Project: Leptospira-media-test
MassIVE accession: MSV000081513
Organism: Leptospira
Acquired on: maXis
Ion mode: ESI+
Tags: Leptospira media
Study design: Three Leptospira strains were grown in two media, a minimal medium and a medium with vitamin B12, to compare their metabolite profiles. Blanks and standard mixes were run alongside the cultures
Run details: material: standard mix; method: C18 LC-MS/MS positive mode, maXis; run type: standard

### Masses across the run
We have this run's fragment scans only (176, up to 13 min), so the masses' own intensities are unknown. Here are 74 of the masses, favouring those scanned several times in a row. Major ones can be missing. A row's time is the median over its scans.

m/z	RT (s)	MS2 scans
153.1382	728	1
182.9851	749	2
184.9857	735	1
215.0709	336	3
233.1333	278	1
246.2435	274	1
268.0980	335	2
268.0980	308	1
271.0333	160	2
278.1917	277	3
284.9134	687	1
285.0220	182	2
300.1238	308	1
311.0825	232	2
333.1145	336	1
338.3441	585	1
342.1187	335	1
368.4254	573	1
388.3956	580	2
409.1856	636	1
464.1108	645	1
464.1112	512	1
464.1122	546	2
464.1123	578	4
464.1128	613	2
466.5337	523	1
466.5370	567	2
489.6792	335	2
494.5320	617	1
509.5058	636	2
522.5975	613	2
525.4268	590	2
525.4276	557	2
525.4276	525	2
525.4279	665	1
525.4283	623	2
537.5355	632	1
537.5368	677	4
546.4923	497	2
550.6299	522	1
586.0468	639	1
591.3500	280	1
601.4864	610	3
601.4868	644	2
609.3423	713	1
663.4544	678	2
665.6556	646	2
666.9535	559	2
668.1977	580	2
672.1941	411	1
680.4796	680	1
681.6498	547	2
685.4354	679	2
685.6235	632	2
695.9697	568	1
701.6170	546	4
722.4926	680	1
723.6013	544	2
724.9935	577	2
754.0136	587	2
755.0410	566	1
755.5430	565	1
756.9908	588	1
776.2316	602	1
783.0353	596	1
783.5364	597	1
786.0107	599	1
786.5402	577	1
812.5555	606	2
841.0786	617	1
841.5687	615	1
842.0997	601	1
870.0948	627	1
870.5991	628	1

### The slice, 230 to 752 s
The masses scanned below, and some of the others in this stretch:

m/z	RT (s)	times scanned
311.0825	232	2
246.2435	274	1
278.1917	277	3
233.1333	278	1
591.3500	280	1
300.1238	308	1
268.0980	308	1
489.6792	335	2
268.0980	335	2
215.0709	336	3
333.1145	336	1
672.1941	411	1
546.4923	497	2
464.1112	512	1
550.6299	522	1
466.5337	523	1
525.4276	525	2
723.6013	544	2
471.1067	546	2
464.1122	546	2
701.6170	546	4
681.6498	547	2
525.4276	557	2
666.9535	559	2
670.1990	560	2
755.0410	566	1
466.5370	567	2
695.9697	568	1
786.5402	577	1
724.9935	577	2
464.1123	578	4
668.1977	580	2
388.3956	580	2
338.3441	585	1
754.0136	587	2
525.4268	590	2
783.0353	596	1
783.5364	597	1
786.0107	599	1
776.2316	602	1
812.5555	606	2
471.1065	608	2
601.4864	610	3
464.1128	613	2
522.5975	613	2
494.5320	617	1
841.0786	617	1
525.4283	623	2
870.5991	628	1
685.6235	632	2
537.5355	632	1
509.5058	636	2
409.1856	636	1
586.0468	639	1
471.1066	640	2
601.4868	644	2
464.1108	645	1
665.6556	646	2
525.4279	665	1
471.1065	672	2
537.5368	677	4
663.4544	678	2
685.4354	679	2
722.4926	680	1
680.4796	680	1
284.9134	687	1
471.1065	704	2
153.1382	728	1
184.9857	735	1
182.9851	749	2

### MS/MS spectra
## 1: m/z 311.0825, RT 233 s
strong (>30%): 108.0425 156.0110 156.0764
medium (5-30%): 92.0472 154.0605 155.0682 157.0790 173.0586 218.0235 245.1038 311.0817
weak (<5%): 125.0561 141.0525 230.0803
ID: [M+H]+ of C12H14N4O4S, probably Sulfadimethoxine, COc1cc(NS(=O)(=O)c2ccc(N)cc2)nc(OC)n1.
Assigned peaks:
  154.0605 C6H8N3O2+
  156.0110 C6H6NO2S+
  156.0764 C6H10N3O2+
  218.0235 C6H8N3O4S+ loss of C6H7N
  245.1038 C12H13N4O2+ loss of H2O2S
  311.0817 C12H15N4O4S+ precursor
Possible structures for C12H14N4O4S [M+H]+ (probability):
  0.79 Sulfadimethoxine, COc1cc(NS(=O)(=O)c2ccc(N)cc2)nc(OC)n1
  0.09 sulphamoprine, COc1cc(OC)nc(NS(=O)(=O)c2ccc(N)cc2)n1
  0.05 Sulfadoxine, COc1ncnc(NS(=O)(=O)c2ccc(N)cc2)c1OC
  0.07 something else

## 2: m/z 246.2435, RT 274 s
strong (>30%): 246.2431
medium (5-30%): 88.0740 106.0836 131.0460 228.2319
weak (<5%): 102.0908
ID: Likely formula C14H31NO2 ([M+H]+, ion C14H32NO2+).

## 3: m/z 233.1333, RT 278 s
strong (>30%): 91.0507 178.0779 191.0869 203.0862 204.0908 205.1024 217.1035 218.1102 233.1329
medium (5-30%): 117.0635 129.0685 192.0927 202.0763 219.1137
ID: Ion formula probably C18H17+. This spectrum alone may not be enough to confirm it.

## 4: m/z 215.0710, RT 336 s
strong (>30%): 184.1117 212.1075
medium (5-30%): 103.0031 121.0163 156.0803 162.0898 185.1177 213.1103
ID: No confident formula. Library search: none.

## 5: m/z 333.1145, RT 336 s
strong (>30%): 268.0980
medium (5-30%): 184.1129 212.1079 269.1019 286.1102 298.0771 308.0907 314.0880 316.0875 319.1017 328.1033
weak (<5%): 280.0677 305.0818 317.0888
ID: Likely metal adduct ion.

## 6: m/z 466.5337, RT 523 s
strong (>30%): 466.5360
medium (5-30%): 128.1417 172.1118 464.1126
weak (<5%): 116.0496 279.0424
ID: Low-mass fragments fit 172.1118 C12H14N+, 116.0496 C8H6N+. No confident formula. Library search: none.

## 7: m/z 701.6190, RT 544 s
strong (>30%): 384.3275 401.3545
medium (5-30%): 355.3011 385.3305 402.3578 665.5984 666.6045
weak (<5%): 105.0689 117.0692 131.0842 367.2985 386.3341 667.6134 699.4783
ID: Ion formula probably C44H81N2O4+.
Assigned peaks:
  355.3011 C25H39O+
  384.3275 C26H42NO+
  401.3545 C26H45N2O+
  665.5984 C44H77N2O2+ loss of 2 H2O
Possible structures for C44H80N2O4 [M+H]+ (probability):
  0.28 CCCCCCC(O)CCCCCCCCCCC(=O)NCc1cccc(CNC(=O)CCCCCCCCCCC(O)CCCCCC)c1
  0.17 CCCCCCC(O)CCCCCCCCCCC(=O)NCc1ccc(CNC(=O)CCCCCCCCCCC(O)CCCCCC)cc1
  0.03 CCCCCCCC(O)CCCCCCCCCC(=O)NCc1cccc(CNC(=O)CCCCCCCCCC(O)CCCCCCC)c1
  0.52 something else

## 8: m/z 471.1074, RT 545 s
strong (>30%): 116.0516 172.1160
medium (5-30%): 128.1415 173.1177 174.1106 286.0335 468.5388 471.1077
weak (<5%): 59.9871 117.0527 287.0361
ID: Probably not a sample metabolite as such: aluminium adduct ion, AlC17H25O12Na+.

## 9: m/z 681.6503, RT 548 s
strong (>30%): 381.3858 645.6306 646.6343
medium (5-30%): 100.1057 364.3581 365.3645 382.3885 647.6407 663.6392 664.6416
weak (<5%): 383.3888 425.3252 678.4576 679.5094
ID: [M+H]+ of C42H84N2O4; a weak lead is CCCCCCC(O)CCCCCCCCCCC(=O)NCCCCCCNC(=O)CCCCCCCCCCC(O)CCCCCC or something close to it. Class: Fatty Acyls.
Assigned peaks:
  364.3581 C24H46NO+
  381.3858 C24H49N2O+
  645.6306 C42H81N2O2+ loss of 2 H2O
  663.6392 C42H83N2O3+ loss of H2O

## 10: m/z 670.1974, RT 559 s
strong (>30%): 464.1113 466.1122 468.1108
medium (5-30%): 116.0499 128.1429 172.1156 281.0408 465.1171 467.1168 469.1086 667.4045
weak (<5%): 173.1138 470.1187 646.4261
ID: Low-mass fragments fit 128.1429 C8H18N+, 116.0499 C8H6N+. No confident formula. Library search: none.

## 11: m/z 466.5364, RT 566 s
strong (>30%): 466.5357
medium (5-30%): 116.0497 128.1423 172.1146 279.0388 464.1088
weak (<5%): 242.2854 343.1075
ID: Low-mass fragments fit 128.1423 C8H18N+, 116.0497 C8H6N+. No confident formula. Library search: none.

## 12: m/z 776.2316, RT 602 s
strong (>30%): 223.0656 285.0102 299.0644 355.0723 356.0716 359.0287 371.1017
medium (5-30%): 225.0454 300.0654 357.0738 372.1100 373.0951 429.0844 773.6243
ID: Likely siloxane background ion.

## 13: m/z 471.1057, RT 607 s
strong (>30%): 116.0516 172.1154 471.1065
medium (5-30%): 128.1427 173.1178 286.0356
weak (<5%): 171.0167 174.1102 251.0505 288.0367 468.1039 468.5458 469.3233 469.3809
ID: Probably not a sample metabolite as such: aluminium adduct ion, AlC17H25O12Na+.

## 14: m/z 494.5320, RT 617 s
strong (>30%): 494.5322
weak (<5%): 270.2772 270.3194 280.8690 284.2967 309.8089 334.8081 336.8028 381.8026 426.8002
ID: Likely inorganic or metal-containing ion.

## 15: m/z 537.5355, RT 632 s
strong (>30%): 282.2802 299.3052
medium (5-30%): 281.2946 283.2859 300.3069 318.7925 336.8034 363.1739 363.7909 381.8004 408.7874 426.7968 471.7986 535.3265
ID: [M+H]+ of C34H68N2O2; a weak lead is N-[2-(hexadecanoylamino)ethyl]hexadecanamide, CCCCCCCCCCCCCCCC(=O)NCCNC(=O)CCCCCCCCCCCCCCC or something close to it.
Assigned peaks:
  281.2946 C18H37N2+
  282.2802 C18H36NO+
  299.3052 C18H39N2O+

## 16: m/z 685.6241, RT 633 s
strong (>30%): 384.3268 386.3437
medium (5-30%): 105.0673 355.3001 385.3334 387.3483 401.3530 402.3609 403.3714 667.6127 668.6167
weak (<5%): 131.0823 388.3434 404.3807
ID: Ion formula probably C44H81N2O3+.
Assigned peaks:
  355.3001 C25H39O+
  384.3268 C26H42NO+
  385.3334 C26H43NO+•
  386.3437 C26H44NO+
  401.3530 C26H45N2O+
  667.6127 C44H79N2O2+ loss of H2O
Possible structures for C44H80N2O3 [M+H]+ (probability):
  0.26 CCCCCCCCCCCCCCCCCC(=O)NCc1cccc(CNC(=O)CCCCCCCCCCC(O)CCCCCC)c1
  0.74 something else

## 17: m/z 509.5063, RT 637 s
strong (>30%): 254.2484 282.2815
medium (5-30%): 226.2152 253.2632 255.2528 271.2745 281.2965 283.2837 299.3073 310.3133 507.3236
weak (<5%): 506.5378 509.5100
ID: Likely formula C32H64N2O2 ([M+H]+, ion C32H65N2O2+).

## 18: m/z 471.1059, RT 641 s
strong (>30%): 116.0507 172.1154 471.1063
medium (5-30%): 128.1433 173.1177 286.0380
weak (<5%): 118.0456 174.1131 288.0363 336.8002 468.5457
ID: Probably not a sample metabolite as such: aluminium adduct ion, AlC17H25O12Na+.

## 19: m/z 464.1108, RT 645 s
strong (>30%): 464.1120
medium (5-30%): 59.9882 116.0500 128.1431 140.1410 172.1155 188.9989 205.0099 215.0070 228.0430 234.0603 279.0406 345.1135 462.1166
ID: Low-mass fragments fit 128.1431 C8H18N+, 116.0500 C8H6N+. No confident formula. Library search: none.

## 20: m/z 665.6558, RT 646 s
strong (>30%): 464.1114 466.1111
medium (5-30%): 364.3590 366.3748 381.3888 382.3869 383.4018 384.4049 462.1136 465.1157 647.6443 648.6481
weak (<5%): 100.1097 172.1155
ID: Ion formula C42H85N2O3+; adduct and structure open. A better scan would help confirm this. Much of the strong signal is not assigned to this ion.

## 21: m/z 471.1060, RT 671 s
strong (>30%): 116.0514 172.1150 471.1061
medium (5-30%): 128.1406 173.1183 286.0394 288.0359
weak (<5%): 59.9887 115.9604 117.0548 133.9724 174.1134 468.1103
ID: Probably not a sample metabolite as such: aluminium adduct ion, AlC17H25O12Na+.

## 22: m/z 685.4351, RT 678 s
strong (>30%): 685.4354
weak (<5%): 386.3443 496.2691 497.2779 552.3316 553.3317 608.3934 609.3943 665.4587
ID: Ion formula probably C42H63NaO4P+. This ion alone may not settle the call.

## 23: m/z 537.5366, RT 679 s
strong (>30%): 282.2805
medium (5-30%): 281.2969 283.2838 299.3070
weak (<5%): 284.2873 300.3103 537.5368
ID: [M+H]+ of C34H68N2O2; a weak lead is N-[2-(hexadecanoylamino)ethyl]hexadecanamide, CCCCCCCCCCCCCCCC(=O)NCCNC(=O)CCCCCCCCCCCCCCC or something close to it.
Assigned peaks:
  282.2805 C18H36NO+
  299.3070 C18H39N2O+
  537.5368 C34H69N2O2+ precursor

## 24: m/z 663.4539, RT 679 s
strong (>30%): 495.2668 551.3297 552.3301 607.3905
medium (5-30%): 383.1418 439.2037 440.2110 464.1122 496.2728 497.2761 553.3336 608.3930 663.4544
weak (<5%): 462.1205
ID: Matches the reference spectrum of Tris(2,4-di-tert-butylphenyl)phosphate. Formula C42H63O4P, ion [M+H]+, structure CC(C)(C)c1ccc(OP(=O)(Oc2ccc(C(C)(C)C)cc2C(C)(C)C)Oc2ccc(C(C)(C)C)cc2C(C)(C)C)c(C(C)(C)C)c1.
Assigned peaks:
  383.1418 C22H24O4P+
  439.2037 C26H32O4P+
  495.2668 C30H40O4P+
  551.3297 C34H48O4P+
  607.3905 C38H56O4P+ loss of C4H8
  663.4544 C42H64O4P+ precursor

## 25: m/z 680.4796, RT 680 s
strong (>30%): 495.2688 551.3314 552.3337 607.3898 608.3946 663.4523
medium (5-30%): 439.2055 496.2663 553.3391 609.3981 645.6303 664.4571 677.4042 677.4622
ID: Elutes with scan 24, and together they fit one molecule, C42H63O4P, as [M+H]+ there and [M+NH4]+ here. [M+NH4]+ of C42H63O4P, probably Tris(2,4-di-tert-butylphenyl)phosphate, CC(C)(C)c1ccc(OP(=O)(Oc2ccc(C(C)(C)C)cc2C(C)(C)C)Oc2ccc(C(C)(C)C)cc2C(C)(C)C)c(C(C)(C)C)c1.
Assigned peaks:
  439.2055 C26H32O4P+
  551.3314 C34H48O4P+
  607.3898 C38H56O4P+ loss of C4H11N
  663.4523 C42H64O4P+ loss of NH3
Possible structures for C42H63O4P [M+NH4]+ (probability):
  0.80 Tris(2,4-di-tert-butylphenyl)phosphate, CC(C)(C)c1ccc(OP(=O)(Oc2ccc(C(C)(C)C)cc2C(C)(C)C)Oc2ccc(C(C)(C)C)cc2C(C)(C)C)c(C(C)(C)C)c1
  0.20 something else

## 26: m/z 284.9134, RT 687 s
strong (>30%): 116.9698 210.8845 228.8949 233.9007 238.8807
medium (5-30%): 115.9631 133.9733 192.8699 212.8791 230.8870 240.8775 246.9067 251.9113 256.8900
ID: Likely inorganic or metal-containing ion.

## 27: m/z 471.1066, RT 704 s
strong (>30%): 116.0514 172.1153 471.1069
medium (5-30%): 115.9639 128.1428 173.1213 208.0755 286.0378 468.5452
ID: Probably not a sample metabolite as such: aluminium adduct ion, AlC17H25O12Na+.

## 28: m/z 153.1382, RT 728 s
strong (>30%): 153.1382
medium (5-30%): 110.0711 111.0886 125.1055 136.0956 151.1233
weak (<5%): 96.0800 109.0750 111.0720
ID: Ion formula probably C9H17N2+. A better scan would help confirm this.

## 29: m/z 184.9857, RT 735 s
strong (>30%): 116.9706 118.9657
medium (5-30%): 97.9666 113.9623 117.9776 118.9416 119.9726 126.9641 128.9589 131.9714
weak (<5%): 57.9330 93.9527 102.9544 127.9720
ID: Likely inorganic or metal-containing ion.

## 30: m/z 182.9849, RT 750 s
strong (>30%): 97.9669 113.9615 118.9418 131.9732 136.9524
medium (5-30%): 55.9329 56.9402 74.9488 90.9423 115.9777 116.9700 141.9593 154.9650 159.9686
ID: Likely inorganic or metal-containing ion.

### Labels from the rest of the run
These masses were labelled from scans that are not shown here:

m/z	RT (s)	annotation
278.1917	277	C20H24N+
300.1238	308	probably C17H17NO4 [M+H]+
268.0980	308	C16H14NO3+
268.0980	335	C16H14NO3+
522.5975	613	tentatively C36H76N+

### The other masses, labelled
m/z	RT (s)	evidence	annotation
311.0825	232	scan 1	likely Sulfadimethoxine, C12H14N4O4S [M+H]+, often an added standard
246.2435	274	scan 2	probably C14H31NO2 [M+H]+
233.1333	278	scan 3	tentatively C18H17+
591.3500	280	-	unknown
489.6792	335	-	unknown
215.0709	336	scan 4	unknown
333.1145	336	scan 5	probably a metal adduct ion
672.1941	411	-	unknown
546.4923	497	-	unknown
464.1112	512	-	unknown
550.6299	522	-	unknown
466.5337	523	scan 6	unknown
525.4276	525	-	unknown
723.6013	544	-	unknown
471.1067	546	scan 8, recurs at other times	probably an aluminium adduct ion (perhaps background, or a peak's tail)
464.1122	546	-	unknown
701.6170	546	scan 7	tentatively C44H81N2O4+
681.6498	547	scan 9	tentatively CCCCCCC(O)CCCCCCCCCCC(=O)NCCCCCCNC(=O)CCCCCCCCCCC(O)CCCCCC or an isomer, C42H84N2O4 [M+H]+, usually a lab contaminant
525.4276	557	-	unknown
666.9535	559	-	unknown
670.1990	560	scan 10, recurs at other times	unknown (perhaps background, or a peak's tail)
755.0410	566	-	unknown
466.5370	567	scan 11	unknown
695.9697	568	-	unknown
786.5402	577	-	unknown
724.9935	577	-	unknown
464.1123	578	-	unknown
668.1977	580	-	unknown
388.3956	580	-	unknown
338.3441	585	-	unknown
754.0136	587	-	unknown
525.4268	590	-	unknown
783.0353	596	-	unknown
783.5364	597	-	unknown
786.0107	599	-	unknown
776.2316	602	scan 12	probably a siloxane background ion
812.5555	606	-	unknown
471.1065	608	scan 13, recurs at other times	probably an aluminium adduct ion (perhaps background, or a peak's tail)
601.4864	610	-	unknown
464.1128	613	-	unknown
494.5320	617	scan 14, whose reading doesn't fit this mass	unknown
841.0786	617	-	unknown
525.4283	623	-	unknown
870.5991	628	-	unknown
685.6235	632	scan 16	tentatively C44H81N2O3+
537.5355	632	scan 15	tentatively N-[2-(hexadecanoylamino)ethyl]hexadecanamide or an isomer, C34H68N2O2 [M+H]+, usually a lab contaminant
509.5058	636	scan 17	probably C32H64N2O2 [M+H]+
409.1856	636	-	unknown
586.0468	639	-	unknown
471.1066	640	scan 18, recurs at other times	probably an aluminium adduct ion (perhaps background, or a peak's tail)
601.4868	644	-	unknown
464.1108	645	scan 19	unknown
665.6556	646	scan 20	probably C42H85N2O3+ (the spectrum may be mixed)
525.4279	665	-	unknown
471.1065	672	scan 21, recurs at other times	probably an aluminium adduct ion (perhaps background, or a peak's tail)
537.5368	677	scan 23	tentatively N-[2-(hexadecanoylamino)ethyl]hexadecanamide or an isomer, C34H68N2O2 [M+H]+, usually a lab contaminant
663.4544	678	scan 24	putatively Tris(2,4-di-tert-butylphenyl)phosphate, C42H63O4P [M+H]+, usually a lab contaminant
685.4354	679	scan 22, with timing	probably [M+Na]+ of the molecule that gives 663.4544 (putatively Tris(2,4-di-tert-butylphenyl)phosphate), usually a lab contaminant
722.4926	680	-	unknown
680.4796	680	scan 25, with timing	probably [M+NH4]+ of the molecule that gives 663.4544 (putatively Tris(2,4-di-tert-butylphenyl)phosphate), usually a lab contaminant
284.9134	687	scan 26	probably an inorganic or metal-containing ion
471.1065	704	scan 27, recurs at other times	probably an aluminium adduct ion (perhaps background, or a peak's tail)
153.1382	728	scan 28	tentatively C9H17N2+
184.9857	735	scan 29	probably an inorganic or metal-containing ion
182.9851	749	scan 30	probably an inorganic or metal-containing ion

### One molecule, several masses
- At 678 s, 3 masses probably come from one molecule, putatively Tris(2,4-di-tert-butylphenyl)phosphate (C42H63O4P), usually a lab contaminant: 663.4544 [M+H]+, 685.4354 [M+Na]+ and 680.4796 [M+NH4]+.